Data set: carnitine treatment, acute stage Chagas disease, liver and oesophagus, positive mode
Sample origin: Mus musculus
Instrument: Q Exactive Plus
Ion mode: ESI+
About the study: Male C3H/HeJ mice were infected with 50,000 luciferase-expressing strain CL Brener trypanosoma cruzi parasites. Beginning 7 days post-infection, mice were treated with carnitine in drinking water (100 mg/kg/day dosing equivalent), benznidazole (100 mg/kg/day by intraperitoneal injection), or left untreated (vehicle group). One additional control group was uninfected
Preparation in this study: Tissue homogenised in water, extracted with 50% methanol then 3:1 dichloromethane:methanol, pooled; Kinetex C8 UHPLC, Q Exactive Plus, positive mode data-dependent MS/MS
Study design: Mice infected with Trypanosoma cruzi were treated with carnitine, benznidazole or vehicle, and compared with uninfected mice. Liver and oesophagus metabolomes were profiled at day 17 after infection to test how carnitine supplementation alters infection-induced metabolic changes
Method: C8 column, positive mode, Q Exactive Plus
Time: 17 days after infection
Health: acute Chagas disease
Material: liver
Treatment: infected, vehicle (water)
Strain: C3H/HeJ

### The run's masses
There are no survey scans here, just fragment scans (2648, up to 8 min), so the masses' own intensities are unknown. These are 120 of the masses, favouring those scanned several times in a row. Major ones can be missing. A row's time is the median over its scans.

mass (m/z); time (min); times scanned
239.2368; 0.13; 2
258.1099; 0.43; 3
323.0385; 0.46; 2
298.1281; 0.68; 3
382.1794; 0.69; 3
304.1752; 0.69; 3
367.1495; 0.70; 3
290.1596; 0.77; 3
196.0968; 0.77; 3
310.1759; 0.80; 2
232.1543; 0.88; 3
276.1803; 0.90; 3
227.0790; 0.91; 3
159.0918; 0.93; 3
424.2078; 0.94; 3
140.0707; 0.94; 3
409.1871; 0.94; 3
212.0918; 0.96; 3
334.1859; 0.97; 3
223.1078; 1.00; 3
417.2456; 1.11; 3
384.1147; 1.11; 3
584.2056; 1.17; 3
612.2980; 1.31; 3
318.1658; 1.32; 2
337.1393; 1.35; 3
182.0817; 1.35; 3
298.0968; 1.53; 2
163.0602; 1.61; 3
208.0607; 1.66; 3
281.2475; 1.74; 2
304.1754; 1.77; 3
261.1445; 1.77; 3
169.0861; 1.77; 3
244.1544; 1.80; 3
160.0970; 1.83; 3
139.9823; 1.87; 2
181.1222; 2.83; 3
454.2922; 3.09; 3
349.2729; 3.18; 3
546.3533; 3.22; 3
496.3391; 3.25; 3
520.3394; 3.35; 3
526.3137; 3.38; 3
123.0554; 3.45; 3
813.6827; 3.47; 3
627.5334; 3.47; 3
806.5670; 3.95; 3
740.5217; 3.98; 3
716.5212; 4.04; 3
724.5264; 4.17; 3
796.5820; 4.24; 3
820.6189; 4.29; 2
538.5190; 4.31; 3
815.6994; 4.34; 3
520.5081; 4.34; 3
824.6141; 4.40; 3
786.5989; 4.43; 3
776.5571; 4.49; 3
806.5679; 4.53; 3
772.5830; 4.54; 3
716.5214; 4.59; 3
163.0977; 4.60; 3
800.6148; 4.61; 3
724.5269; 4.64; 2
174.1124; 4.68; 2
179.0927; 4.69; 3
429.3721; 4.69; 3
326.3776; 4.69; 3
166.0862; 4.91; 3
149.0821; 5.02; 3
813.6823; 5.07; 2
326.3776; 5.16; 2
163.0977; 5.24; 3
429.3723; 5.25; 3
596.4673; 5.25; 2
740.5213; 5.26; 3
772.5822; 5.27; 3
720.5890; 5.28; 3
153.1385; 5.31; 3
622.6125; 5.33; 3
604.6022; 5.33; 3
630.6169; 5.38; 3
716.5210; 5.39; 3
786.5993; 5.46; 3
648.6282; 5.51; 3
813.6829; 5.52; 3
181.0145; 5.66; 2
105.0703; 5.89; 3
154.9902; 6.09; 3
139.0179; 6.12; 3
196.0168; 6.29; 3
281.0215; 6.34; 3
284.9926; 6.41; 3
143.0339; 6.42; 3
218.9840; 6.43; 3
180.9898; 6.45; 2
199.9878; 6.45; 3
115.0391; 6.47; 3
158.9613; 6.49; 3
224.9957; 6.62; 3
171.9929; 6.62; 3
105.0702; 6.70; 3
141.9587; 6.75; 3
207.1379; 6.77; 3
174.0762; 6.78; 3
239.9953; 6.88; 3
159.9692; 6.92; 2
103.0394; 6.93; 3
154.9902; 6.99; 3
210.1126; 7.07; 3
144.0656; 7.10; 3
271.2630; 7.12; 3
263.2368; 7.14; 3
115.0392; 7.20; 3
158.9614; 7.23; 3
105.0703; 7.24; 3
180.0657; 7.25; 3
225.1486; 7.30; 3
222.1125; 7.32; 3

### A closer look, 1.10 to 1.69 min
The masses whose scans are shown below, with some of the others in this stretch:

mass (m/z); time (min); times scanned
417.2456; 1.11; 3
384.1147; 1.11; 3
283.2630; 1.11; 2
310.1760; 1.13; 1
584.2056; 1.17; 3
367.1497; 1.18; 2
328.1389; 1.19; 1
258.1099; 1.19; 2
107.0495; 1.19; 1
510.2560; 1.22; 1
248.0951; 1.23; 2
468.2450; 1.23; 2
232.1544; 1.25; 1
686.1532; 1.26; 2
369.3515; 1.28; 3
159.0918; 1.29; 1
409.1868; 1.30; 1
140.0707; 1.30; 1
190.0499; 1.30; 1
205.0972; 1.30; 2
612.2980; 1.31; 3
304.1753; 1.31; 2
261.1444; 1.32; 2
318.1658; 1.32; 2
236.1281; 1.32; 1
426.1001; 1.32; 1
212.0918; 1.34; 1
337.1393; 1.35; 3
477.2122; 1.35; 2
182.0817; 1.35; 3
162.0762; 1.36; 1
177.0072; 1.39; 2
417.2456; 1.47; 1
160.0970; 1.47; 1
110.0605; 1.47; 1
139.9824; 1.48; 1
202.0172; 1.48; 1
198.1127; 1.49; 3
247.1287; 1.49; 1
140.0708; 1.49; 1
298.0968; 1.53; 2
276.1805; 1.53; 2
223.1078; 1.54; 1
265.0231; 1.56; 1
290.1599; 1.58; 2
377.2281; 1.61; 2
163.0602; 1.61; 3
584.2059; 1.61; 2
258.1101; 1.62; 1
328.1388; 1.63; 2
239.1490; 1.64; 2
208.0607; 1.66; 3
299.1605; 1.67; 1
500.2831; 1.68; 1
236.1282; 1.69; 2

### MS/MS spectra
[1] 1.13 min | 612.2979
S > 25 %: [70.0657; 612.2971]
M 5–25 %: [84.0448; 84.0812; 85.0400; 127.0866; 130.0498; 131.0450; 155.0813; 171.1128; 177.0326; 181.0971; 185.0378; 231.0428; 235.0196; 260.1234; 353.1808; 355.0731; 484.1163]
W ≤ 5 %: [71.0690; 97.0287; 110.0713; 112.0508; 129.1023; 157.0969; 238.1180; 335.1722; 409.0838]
Ion formula probably C26H42N7O10+.
Peak formulas, by exact mass:
70.0657 C4H8N+
84.0448 C4H6NO+
84.0812 C5H10N+
85.0400 C3H5N2O+
110.0713 C5H8N3+
127.0866 C6H11N2O+
130.0498 C5H8NO3+
131.0450 C4H7N2O3+
155.0813 C7H11N2O2+
171.1128 C8H15N2O2+
181.0971 C9H13N2O2+
235.0196 C6H7N2O8+
353.1808 C15H29O9+
355.0731 C7H13N7O10+•
612.2971 C26H42N7O10+ (precursor)

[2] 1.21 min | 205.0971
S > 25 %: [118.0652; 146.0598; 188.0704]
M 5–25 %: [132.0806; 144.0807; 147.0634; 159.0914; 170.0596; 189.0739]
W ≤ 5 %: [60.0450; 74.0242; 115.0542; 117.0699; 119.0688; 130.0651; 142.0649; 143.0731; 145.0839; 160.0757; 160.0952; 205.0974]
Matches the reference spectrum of Tryptophan. Formula C11H12N2O2, ion [M+H]+, structure NC(Cc1c[nH]c2ccccc12)C(=O)O. The spectrum does not separate it from O=C(O)CNCc1c[nH]c2ccccc12. Class: Indoles and derivatives.
Peak formulas, by exact mass:
74.0242 C2H4NO2+
115.0542 C9H7+ loss of C2H6N2O2
117.0699 C9H9+ loss of C2H4N2O2
118.0652 C8H8N+ loss of C3H5NO2
130.0651 C9H8N+ loss of C2H5NO2
132.0806 C9H10N+ loss of C2H3NO2
142.0649 C10H8N+ loss of CH5NO2
144.0807 C10H10N+ loss of CH3NO2
146.0598 C9H8NO+ loss of C2H5NO
159.0914 C10H11N2+ loss of CH2O2
160.0757 C10H10NO+ loss of CH3NO
170.0596 C11H8NO+ loss of H2O + NH3
188.0704 C11H10NO2+ loss of NH3
205.0974 C11H13N2O2+ (precursor)

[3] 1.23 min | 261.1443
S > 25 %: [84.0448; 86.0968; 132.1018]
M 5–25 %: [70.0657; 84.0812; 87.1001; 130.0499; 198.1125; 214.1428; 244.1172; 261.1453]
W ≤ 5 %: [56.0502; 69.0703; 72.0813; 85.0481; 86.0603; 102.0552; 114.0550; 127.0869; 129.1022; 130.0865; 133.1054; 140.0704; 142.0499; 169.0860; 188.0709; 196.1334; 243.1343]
Level 2: gamma-Glutamylleucine | C11H20N2O5 | [M+H]+ | CC(C)CC(NC(=O)CCC(N)C(=O)O)C(=O)O A positional isomer or stereoisomer could give the same spectrum.
Peak formulas, by exact mass:
56.0502 C3H6N+
84.0448 C4H6NO+
86.0603 C4H8NO+
86.0968 C5H12N+
102.0552 C4H8NO2+
130.0499 C5H8NO3+
132.1018 C6H14NO2+
142.0499 C6H8NO3+
169.0860 C9H13O3+ loss of C2H8N2O2
198.1125 C10H16NO3+ loss of CH5NO2
243.1343 C11H19N2O4+ loss of H2O
261.1453 C11H21N2O5+ (precursor)

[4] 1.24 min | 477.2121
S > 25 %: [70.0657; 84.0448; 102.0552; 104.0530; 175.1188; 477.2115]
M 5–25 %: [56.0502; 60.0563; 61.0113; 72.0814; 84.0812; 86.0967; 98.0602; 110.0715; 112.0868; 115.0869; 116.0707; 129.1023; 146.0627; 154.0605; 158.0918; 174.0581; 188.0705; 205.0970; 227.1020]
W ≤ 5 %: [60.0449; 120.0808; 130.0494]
C18H33N6O7S+; most likely C18H32N6O7S as [M+H]+. No structure assigned.
Peak formulas, by exact mass:
56.0502 C3H6N+
60.0449 C2H6NO+
61.0113 C2H5S+
70.0657 C4H8N+
72.0814 C4H10N+
84.0448 C4H6NO+
84.0812 C5H10N+
86.0967 C5H12N+
98.0602 C5H8NO+
102.0552 C4H8NO2+
104.0530 C4H10NS+
110.0715 C5H8N3+
112.0868 C5H10N3+
115.0869 C5H11N2O+
116.0707 C5H10NO2+
120.0808 C8H10N+
129.1023 C6H13N2O+
130.0494 C5H8NO3+
158.0918 C6H12N3O2+
174.0581 C7H12NO2S+
175.1188 C6H15N4O2+
188.0705 C11H10NO2+
205.0970 C11H13N2O2+
477.2115 C18H33N6O7S+ (precursor)
Chance of each structure for C18H32N6O7S [M+H]+:
CSCCC(NC(C)=O)C(=O)NC(CCC(=O)O)C(=O)NC(CCCNC(=N)N)C(=O)O (in silico) (11%)
none of these (89%)

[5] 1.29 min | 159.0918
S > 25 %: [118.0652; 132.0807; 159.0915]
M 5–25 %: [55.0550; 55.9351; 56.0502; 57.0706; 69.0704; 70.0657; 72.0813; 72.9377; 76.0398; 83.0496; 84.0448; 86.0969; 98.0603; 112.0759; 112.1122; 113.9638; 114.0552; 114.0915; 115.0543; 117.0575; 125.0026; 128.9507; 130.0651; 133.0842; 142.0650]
Composition C10H11N2+; not identified further.
Peak formulas, by exact mass:
55.0550 C4H7+
56.0502 C3H6N+
70.0657 C4H8N+ loss of C6H3N
115.0543 C9H7+ loss of CH4N2
117.0575 C8H7N+•
118.0652 C8H8N+ loss of C2H3N
130.0651 C9H8N+ loss of CH3N
132.0807 C9H10N+ loss of HCN
142.0650 C10H8N+ loss of NH3
159.0915 C10H11N2+ (precursor)

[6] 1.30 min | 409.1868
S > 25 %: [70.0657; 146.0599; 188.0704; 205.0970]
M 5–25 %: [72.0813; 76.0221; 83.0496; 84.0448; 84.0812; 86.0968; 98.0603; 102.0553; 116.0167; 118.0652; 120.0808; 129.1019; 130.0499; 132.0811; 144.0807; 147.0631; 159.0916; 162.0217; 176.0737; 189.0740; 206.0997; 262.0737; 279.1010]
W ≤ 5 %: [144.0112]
Appears at about the same time as scan 2, and the two masses fit one molecule, C11H12N2O2, as [M+H]+ there and [2M+H]+ here. So this ion is probably C22H25N4O4+.
Peak formulas, by exact mass:
70.0657 C4H8N+
72.0813 C4H10N+
83.0496 C5H7O+
84.0448 C4H6NO+
84.0812 C5H10N+
86.0968 C5H12N+
98.0603 C5H8NO+
102.0553 C4H8NO2+
118.0652 C8H8N+
120.0808 C8H10N+
129.1019 C6H13N2O+
130.0499 C5H8NO3+
132.0811 C9H10N+
144.0807 C10H10N+
146.0599 C9H8NO+
159.0916 C10H11N2+
188.0704 C11H10NO2+
205.0970 C11H13N2O2+

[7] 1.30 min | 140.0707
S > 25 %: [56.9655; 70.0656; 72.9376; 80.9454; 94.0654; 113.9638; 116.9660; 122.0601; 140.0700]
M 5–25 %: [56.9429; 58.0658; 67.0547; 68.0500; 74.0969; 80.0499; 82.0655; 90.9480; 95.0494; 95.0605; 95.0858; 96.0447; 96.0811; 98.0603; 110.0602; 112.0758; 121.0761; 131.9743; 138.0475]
Composition C7H10NO2+; not identified further.
Peak formulas, by exact mass:
58.0658 C3H8N+ loss of C4H2O2
67.0547 C5H7+ loss of C2H3NO2
68.0500 C4H6N+ loss of C3H4O2
70.0656 C4H8N+ loss of C3H2O2
80.0499 C5H6N+ loss of C2H4O2
82.0655 C5H8N+ loss of C2H2O2
94.0654 C6H8N+ loss of CH2O2
95.0494 C6H7O+ loss of CH3NO
96.0447 C5H6NO+ loss of C2H4O
96.0811 C6H10N+ loss of CO2
98.0603 C5H8NO+ loss of C2H2O
110.0602 C6H8NO+ loss of CH2O
112.0758 C6H10NO+ loss of CO
122.0601 C7H8NO+ loss of H2O
140.0700 C7H10NO2+ (precursor)

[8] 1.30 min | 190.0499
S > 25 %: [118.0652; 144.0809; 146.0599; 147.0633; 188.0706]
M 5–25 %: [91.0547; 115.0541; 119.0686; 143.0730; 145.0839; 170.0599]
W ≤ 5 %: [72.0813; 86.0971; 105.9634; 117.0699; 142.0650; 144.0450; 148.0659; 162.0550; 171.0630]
C10H8NO3+; most likely C10H7NO3 as [M+H]+. No structure assigned.
Peak formulas, by exact mass:
91.0547 C7H7+ loss of C3HNO3
115.0541 C9H7+ loss of CHNO3
118.0652 C8H8N+ loss of C2O3
146.0599 C9H8NO+ loss of CO2
162.0550 C9H8NO2+ loss of CO

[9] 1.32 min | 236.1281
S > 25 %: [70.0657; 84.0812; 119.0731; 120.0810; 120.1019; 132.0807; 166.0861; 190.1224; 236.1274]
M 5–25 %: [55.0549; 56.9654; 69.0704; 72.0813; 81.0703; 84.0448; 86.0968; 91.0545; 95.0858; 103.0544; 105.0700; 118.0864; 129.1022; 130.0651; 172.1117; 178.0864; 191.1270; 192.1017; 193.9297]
C13H18NO3+; most likely C13H17NO3 as [M+H]+. No structure assigned.
Peak formulas, by exact mass:
55.0549 C4H7+
69.0704 C5H9+
70.0657 C4H8N+
72.0813 C4H10N+
81.0703 C6H9+
84.0448 C4H6NO+
84.0812 C5H10N+
86.0968 C5H12N+
91.0545 C7H7+
95.0858 C7H11+
103.0544 C8H7+
105.0700 C8H9+
118.0864 C5H12NO2+
119.0731 C8H9N+•
120.0810 C8H10N+
120.1019 C5H14NO2+
130.0651 C9H8N+
132.0807 C9H10N+
166.0861 C9H12NO2+ loss of C4H6O
172.1117 C12H14N+ loss of CH2O2 + H2O
178.0864 C10H12NO2+ loss of C3H6O
190.1224 C12H16NO+ loss of CH2O2
192.1017 C11H14NO2+ loss of C2H4O
236.1274 C13H18NO3+ (precursor)
Chance of each structure for C13H17NO3 [M+H]+:
CC(=O)C(C)NC(Cc1ccccc1)C(=O)O (in silico) (19%)
2-(3-oxobutylamino)-3-phenylpropanoic acid, CC(=O)CCNC(Cc1ccccc1)C(=O)O (6%)
Phe-C4:0, CCCC(=O)NC(Cc1ccccc1)C(=O)O (5%)
2-(2-methylpropanoylamino)-3-phenylpropanoic acid, CC(C)C(=O)NC(Cc1ccccc1)C(=O)O (5%)
none of these (65%)

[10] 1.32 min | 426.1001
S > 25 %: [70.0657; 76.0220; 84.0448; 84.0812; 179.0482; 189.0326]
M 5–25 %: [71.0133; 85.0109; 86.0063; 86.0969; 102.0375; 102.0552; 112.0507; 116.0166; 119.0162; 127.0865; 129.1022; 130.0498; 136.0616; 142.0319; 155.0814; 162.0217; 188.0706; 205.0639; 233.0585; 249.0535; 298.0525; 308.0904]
C14H24N3O8S2+; most likely C14H23N3O8S2 as [M+H]+. No structure assigned.
Peak formulas, by exact mass:
70.0657 C4H8N+
71.0133 C3H3O2+
76.0220 C2H6NS+
84.0448 C4H6NO+
84.0812 C5H10N+
85.0109 C4H5S+
86.0063 C3H4NS+
86.0969 C5H12N+
102.0375 C4H8NS+
102.0552 C4H8NO2+
112.0507 C4H6N3O+
116.0166 C4H6NOS+
119.0162 C4H7O2S+
127.0865 C6H11N2O+
129.1022 C6H13N2O+
130.0498 C5H8NO3+
136.0616 C4H10NO4+
142.0319 C6H8NOS+
155.0814 C7H11N2O2+
162.0217 C5H8NO3S+
188.0706 C11H10NO2+
249.0535 C8H13N2O5S+
298.0525 C8H16N3O5S2+
308.0904 C10H18N3O6S+
Chance of each structure for C14H23N3O8S2 [M+H]+:
CSC(CC(=O)O)SCC(NC(=O)CCC(N)C(=O)O)C(=O)NCC(=O)O (in silico) (22%)
none of these (78%)

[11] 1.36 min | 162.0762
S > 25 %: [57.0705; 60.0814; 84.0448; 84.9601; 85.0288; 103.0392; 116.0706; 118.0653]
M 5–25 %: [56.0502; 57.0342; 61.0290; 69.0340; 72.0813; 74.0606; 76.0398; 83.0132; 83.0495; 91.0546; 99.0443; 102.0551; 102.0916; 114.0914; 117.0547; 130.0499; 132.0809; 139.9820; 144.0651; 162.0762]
C6H12NO4+; most likely C6H11NO4 as [M+H]+. No structure assigned.
Peak formulas, by exact mass:
56.0502 C3H6N+
57.0342 C3H5O+
57.0705 C4H9+
60.0814 C3H10N+
61.0290 C2H5O2+
69.0340 C4H5O+ loss of C2H7NO3
72.0813 C4H10N+ loss of C2H2O4
74.0606 C3H8NO+ loss of C3H4O3
76.0398 C2H6NO2+ loss of C4H6O2
83.0132 C4H3O2+
83.0495 C5H7O+ loss of CH5NO3
84.0448 C4H6NO+ loss of C2H6O3
85.0288 C4H5O2+ loss of C2H7NO2
99.0443 C5H7O2+ loss of CH5NO2
102.0551 C4H8NO2+ loss of C2H4O2
103.0392 C4H7O3+ loss of C2H5NO
116.0706 C5H10NO2+ loss of CH2O2
117.0547 C5H9O3+ loss of CH3NO
130.0499 C5H8NO3+ loss of CH4O
144.0651 C6H10NO3+ loss of H2O
162.0762 C6H12NO4+ (precursor)
Chance of each structure for C6H11NO4 [M+H]+:
Glutamic acid gamma methyl ester, COC(=O)CCC(N)C(=O)O (20%)
3-aminoadipic acid, NC(CCC(=O)O)CC(=O)O (3%)
none of these (77%)

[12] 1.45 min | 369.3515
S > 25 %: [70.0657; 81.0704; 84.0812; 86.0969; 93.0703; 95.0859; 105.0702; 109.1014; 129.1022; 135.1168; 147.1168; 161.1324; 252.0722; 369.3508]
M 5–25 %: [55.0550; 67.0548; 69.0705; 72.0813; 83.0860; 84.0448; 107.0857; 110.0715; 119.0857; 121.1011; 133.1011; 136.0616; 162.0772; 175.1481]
Fragments with one fitting formula: 161.1324 C12H17+, 147.1168 C11H15+, 135.1168 C10H15+, 133.1011 C10H13+, 121.1011 C9H13+, 119.0857 C9H11+, 110.0715 C5H8N3+, 109.1014 C8H13+, 107.0857 C8H11+, 105.0702 C8H9+, 95.0859 C7H11+, 93.0703 C7H9+, 86.0969 C5H12N+, 84.0812 C5H10N+, 84.0448 C4H6NO+, 83.0860 C6H11+, 81.0704 C6H9+, 72.0813 C4H10N+, 70.0657 C4H8N+, 69.0705 C5H9+, 67.0548 C5H7+, 55.0550 C4H7+. Possible markers: 110.0715 (histidine immonium), 86.0969 (leucine or isoleucine immonium), 84.0812 (lysine or pipecolate immonium). No formula scored well. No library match.

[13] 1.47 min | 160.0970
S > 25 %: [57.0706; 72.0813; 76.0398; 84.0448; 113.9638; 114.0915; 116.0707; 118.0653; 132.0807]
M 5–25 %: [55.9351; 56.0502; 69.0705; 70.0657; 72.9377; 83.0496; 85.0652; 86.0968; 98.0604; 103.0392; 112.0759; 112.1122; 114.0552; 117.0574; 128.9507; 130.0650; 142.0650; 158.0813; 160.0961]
C7H14NO3+; most likely C7H13NO3 as [M+H]+. No structure assigned. Class: Carboxylic acids and derivatives.
Peak formulas, by exact mass:
56.0502 C3H6N+
57.0706 C4H9+
69.0705 C5H9+ loss of C2H5NO3
70.0657 C4H8N+ loss of C3H6O3
72.0813 C4H10N+ loss of C3H4O3
76.0398 C2H6NO2+ loss of C5H8O
83.0496 C5H7O+ loss of C2H7NO2
84.0448 C4H6NO+ loss of C3H8O2
85.0652 C5H9O+ loss of C2H5NO2
86.0968 C5H12N+ loss of C2H2O3
98.0604 C5H8NO+ loss of C2H6O2
103.0392 C4H7O3+ loss of C3H7N
112.0759 C6H10NO+ loss of CH4O2
114.0552 C5H8NO2+ loss of C2H6O
114.0915 C6H12NO+ loss of CH2O2
116.0707 C5H10NO2+ loss of C2H4O
160.0961 C7H14NO3+ (precursor)

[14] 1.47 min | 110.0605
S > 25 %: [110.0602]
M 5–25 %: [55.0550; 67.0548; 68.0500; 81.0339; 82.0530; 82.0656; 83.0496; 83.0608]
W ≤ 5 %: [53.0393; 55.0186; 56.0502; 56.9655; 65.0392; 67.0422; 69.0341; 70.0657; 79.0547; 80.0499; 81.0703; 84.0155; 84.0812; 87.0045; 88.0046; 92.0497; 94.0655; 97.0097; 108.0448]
Ion formula probably C6H8NO+.
Peak formulas, by exact mass:
53.0393 C4H5+ loss of C2H3NO
55.0186 C3H3O+ loss of C3H5N
55.0550 C4H7+ loss of C2HNO
56.0502 C3H6N+ loss of C3H2O
65.0392 C5H5+ loss of CH3NO
67.0548 C5H7+ loss of HNCO
68.0500 C4H6N+ loss of C2H2O
69.0341 C4H5O+ loss of C2H3N
80.0499 C5H6N+ loss of CH2O
81.0339 C5H5O+ loss of CH3N
82.0656 C5H8N+ loss of CO
83.0496 C5H7O+ loss of HCN
92.0497 C6H6N+ loss of H2O
110.0602 C6H8NO+ (precursor)

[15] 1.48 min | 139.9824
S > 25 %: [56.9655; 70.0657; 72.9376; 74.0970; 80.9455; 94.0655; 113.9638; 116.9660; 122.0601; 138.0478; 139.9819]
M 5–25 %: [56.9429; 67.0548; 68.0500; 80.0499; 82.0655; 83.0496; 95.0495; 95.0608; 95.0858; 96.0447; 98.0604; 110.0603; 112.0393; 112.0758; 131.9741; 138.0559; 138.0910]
Reads as inorganic or metal-containing ion. A better scan would help confirm this.

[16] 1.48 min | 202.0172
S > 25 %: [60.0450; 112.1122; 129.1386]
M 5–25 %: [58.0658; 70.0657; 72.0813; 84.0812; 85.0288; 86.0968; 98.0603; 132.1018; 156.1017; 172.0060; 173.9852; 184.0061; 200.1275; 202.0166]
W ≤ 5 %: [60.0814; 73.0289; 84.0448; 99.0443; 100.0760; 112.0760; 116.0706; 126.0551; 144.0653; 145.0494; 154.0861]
Fragments with one fitting formula: 98.0603 C5H8NO+, 85.0288 C4H5O2+, 60.0450 C2H6NO+. No formula scored well. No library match.

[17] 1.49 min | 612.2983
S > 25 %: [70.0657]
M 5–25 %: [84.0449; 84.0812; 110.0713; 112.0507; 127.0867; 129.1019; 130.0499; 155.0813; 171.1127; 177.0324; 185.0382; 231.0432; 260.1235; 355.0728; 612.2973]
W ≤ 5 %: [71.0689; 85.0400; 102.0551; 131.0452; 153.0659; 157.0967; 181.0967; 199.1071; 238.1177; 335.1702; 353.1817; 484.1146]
Ion formula probably C26H42N7O10+.
Peak formulas, by exact mass:
70.0657 C4H8N+
84.0449 C4H6NO+
84.0812 C5H10N+
102.0551 C4H8NO2+
110.0713 C5H8N3+
112.0507 C4H6N3O+
127.0867 C6H11N2O+
129.1019 C6H13N2O+
130.0499 C5H8NO3+
155.0813 C7H11N2O2+
171.1127 C8H15N2O2+
181.0967 C9H13N2O2+
355.0728 C7H13N7O10+•
612.2973 C26H42N7O10+ (precursor)

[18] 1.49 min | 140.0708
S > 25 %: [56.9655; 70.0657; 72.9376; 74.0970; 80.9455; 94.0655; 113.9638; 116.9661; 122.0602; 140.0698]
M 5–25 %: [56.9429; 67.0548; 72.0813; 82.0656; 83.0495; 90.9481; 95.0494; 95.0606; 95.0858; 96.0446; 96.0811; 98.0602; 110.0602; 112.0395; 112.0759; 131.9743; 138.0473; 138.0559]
Composition C7H10NO2+; not identified further.

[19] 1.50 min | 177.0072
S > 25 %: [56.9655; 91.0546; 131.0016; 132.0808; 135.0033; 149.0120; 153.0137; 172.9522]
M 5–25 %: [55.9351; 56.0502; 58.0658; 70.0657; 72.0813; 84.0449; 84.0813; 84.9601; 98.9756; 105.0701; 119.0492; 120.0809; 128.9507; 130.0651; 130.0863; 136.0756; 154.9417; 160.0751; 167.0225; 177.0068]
Probably not a sample metabolite as such: iron adduct ion, FeC2H9N4O2+.

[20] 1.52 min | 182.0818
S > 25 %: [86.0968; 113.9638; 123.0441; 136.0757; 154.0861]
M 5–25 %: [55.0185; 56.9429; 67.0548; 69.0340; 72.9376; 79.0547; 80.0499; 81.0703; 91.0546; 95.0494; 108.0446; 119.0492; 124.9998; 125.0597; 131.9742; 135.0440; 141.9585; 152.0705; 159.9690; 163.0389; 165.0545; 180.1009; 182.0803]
Ion formula probably C9H12NO3+.
Peak formulas, by exact mass:
55.0185 C3H3O+
67.0548 C5H7+
69.0340 C4H5O+
79.0547 C6H7+
80.0499 C5H6N+
81.0703 C6H9+
91.0546 C7H7+ loss of C2H5NO3
95.0494 C6H7O+ loss of C3H5NO2
108.0446 C6H6NO+ loss of C3H6O2
119.0492 C8H7O+ loss of CH5NO2
123.0441 C7H7O2+ loss of C2H5NO
125.0597 C7H9O2+ loss of C2H3NO
135.0440 C8H7O2+ loss of CH5NO
136.0757 C8H10NO+ loss of CH2O2
152.0705 C8H10NO2+ loss of CH2O
154.0861 C8H12NO2+ loss of CO
165.0545 C9H9O3+ loss of NH3
182.0803 C9H12NO3+ (precursor)

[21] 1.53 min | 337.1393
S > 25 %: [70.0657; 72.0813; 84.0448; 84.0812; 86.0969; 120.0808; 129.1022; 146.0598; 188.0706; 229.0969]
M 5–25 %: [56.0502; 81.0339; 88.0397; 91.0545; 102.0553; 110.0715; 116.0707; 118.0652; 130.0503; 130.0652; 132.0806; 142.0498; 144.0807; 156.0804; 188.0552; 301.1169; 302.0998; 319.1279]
Ranked ion formulas (unconfirmed): C16H21N2O6+, score 0.77. Top candidate: [M+H]+ of C16H20N2O6. Assuming C16H21N2O6+: assigned product ions: 229.0969 C13H13N2O2+, 188.0706 C11H10NO2+, 188.0552 C7H10NO5+, 156.0804 C11H10N+, 146.0598 C9H8NO+, 144.0807 C10H10N+, 142.0498 C6H8NO3+, 132.0806 C9H10N+, 130.0652 C9H8N+, 130.0503 C5H8NO3+, 129.1022 C6H13N2O+, 120.0808 C8H10N+, 118.0652 C8H8N+, 116.0707 C5H10NO2+, 102.0553 C4H8NO2+, 91.0545 C7H7+, 88.0397 C3H6NO2+, 86.0969 C5H12N+, 84.0812 C5H10N+, 84.0448 C4H6NO+, 81.0339 C5H5O+, 72.0813 C4H10N+, 70.0657 C4H8N+, 56.0502 C3H6N+. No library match.

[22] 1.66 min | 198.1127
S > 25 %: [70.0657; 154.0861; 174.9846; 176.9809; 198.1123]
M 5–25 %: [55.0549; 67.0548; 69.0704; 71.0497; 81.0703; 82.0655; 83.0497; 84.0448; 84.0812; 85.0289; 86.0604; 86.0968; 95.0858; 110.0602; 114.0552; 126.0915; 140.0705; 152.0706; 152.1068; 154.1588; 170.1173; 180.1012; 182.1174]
Composition C10H16NO3+; not identified further.
Peak formulas, by exact mass:
55.0549 C4H7+
67.0548 C5H7+
69.0704 C5H9+
70.0657 C4H8N+
71.0497 C4H7O+
81.0703 C6H9+
82.0655 C5H8N+
83.0497 C5H7O+
84.0448 C4H6NO+
84.0812 C5H10N+
85.0289 C4H5O2+
86.0604 C4H8NO+
86.0968 C5H12N+
95.0858 C7H11+
110.0602 C6H8NO+ loss of C4H8O2
114.0552 C5H8NO2+ loss of C5H8O
126.0915 C7H12NO+ loss of C3H4O2
140.0705 C7H10NO2+ loss of C3H6O
152.0706 C8H10NO2+ loss of C2H6O
152.1068 C9H14NO+ loss of CH2O2
154.0861 C8H12NO2+ loss of C2H4O
170.1173 C9H16NO2+ loss of CO
198.1123 C10H16NO3+ (precursor)
Chance of each structure for C10H12O3 [M+NH4]+:
Coniferyl alcohol, COc1cc(C=CCO)ccc1O (11%)
none of these (89%)

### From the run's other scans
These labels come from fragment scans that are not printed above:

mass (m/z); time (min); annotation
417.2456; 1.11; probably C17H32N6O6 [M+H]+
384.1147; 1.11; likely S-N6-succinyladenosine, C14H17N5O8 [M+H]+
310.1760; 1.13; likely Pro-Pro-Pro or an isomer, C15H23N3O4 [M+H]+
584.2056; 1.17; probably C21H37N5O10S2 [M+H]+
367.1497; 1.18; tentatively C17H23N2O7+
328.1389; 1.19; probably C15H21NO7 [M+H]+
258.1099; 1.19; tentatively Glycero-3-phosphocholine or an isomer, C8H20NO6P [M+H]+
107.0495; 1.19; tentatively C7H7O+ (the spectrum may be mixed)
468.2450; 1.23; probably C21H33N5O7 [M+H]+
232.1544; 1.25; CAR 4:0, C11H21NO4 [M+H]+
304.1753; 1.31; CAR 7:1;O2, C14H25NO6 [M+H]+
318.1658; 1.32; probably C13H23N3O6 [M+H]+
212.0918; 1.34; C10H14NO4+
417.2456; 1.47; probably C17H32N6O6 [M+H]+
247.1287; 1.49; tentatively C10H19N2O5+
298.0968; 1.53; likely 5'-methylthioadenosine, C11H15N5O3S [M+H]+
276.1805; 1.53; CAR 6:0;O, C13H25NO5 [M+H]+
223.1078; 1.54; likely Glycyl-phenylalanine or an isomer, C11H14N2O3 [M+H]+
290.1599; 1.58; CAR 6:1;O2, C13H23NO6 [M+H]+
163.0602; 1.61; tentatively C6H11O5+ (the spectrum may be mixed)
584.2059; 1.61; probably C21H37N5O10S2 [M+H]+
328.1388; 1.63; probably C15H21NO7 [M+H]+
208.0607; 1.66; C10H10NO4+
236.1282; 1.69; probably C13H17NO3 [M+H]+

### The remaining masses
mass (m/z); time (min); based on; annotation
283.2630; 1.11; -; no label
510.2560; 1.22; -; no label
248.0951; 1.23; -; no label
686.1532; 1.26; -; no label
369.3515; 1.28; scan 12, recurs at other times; no label (perhaps background, or a peak's tail)
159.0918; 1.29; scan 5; C10H11N2+
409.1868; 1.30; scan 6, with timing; probably [2M+H]+ of the molecule that gives 205.0972 (putatively Tryptophan or an isomer)
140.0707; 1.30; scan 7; C7H10NO2+
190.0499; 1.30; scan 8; probably C10H7NO3 [M+H]+
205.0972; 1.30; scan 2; putatively Tryptophan or an isomer, C11H12N2O2 [M+H]+
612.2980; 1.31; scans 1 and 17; tentatively C26H42N7O10+
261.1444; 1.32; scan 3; putatively gamma-Glutamylleucine or an isomer, C11H20N2O5 [M+H]+
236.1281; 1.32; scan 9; probably C13H17NO3 [M+H]+
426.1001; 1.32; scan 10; probably C14H23N3O8S2 [M+H]+
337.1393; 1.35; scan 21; no label
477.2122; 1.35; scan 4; probably C18H32N6O7S [M+H]+
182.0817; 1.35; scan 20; tentatively C9H12NO3+
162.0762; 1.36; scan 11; probably C6H11NO4 [M+H]+
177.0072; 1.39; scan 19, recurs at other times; probably an iron adduct ion (perhaps background, or a peak's tail)
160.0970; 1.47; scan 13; probably C7H13NO3 [M+H]+
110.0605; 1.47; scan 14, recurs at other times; tentatively C6H8NO+ (perhaps background, or a peak's tail)
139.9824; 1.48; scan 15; probably an inorganic or metal-containing ion
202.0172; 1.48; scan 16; no label
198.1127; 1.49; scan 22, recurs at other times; C10H16NO3+ (perhaps background, or a peak's tail)
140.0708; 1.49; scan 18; probably C7H10NO2+
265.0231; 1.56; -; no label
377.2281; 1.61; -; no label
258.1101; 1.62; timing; probably [M+Na]+ of the molecule that gives 236.1282 (C13H17NO3)
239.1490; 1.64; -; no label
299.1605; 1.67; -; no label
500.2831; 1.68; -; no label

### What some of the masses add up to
- At 1.30 min, 2 masses probably come from one molecule, putatively Tryptophan or an isomer (C11H12N2O2): 205.0972 [M+H]+ and 409.1868 [2M+H]+.
- At 1.69 min, 2 masses probably come from one molecule, C13H17NO3: 236.1282 [M+H]+ and 258.1101 [M+Na]+.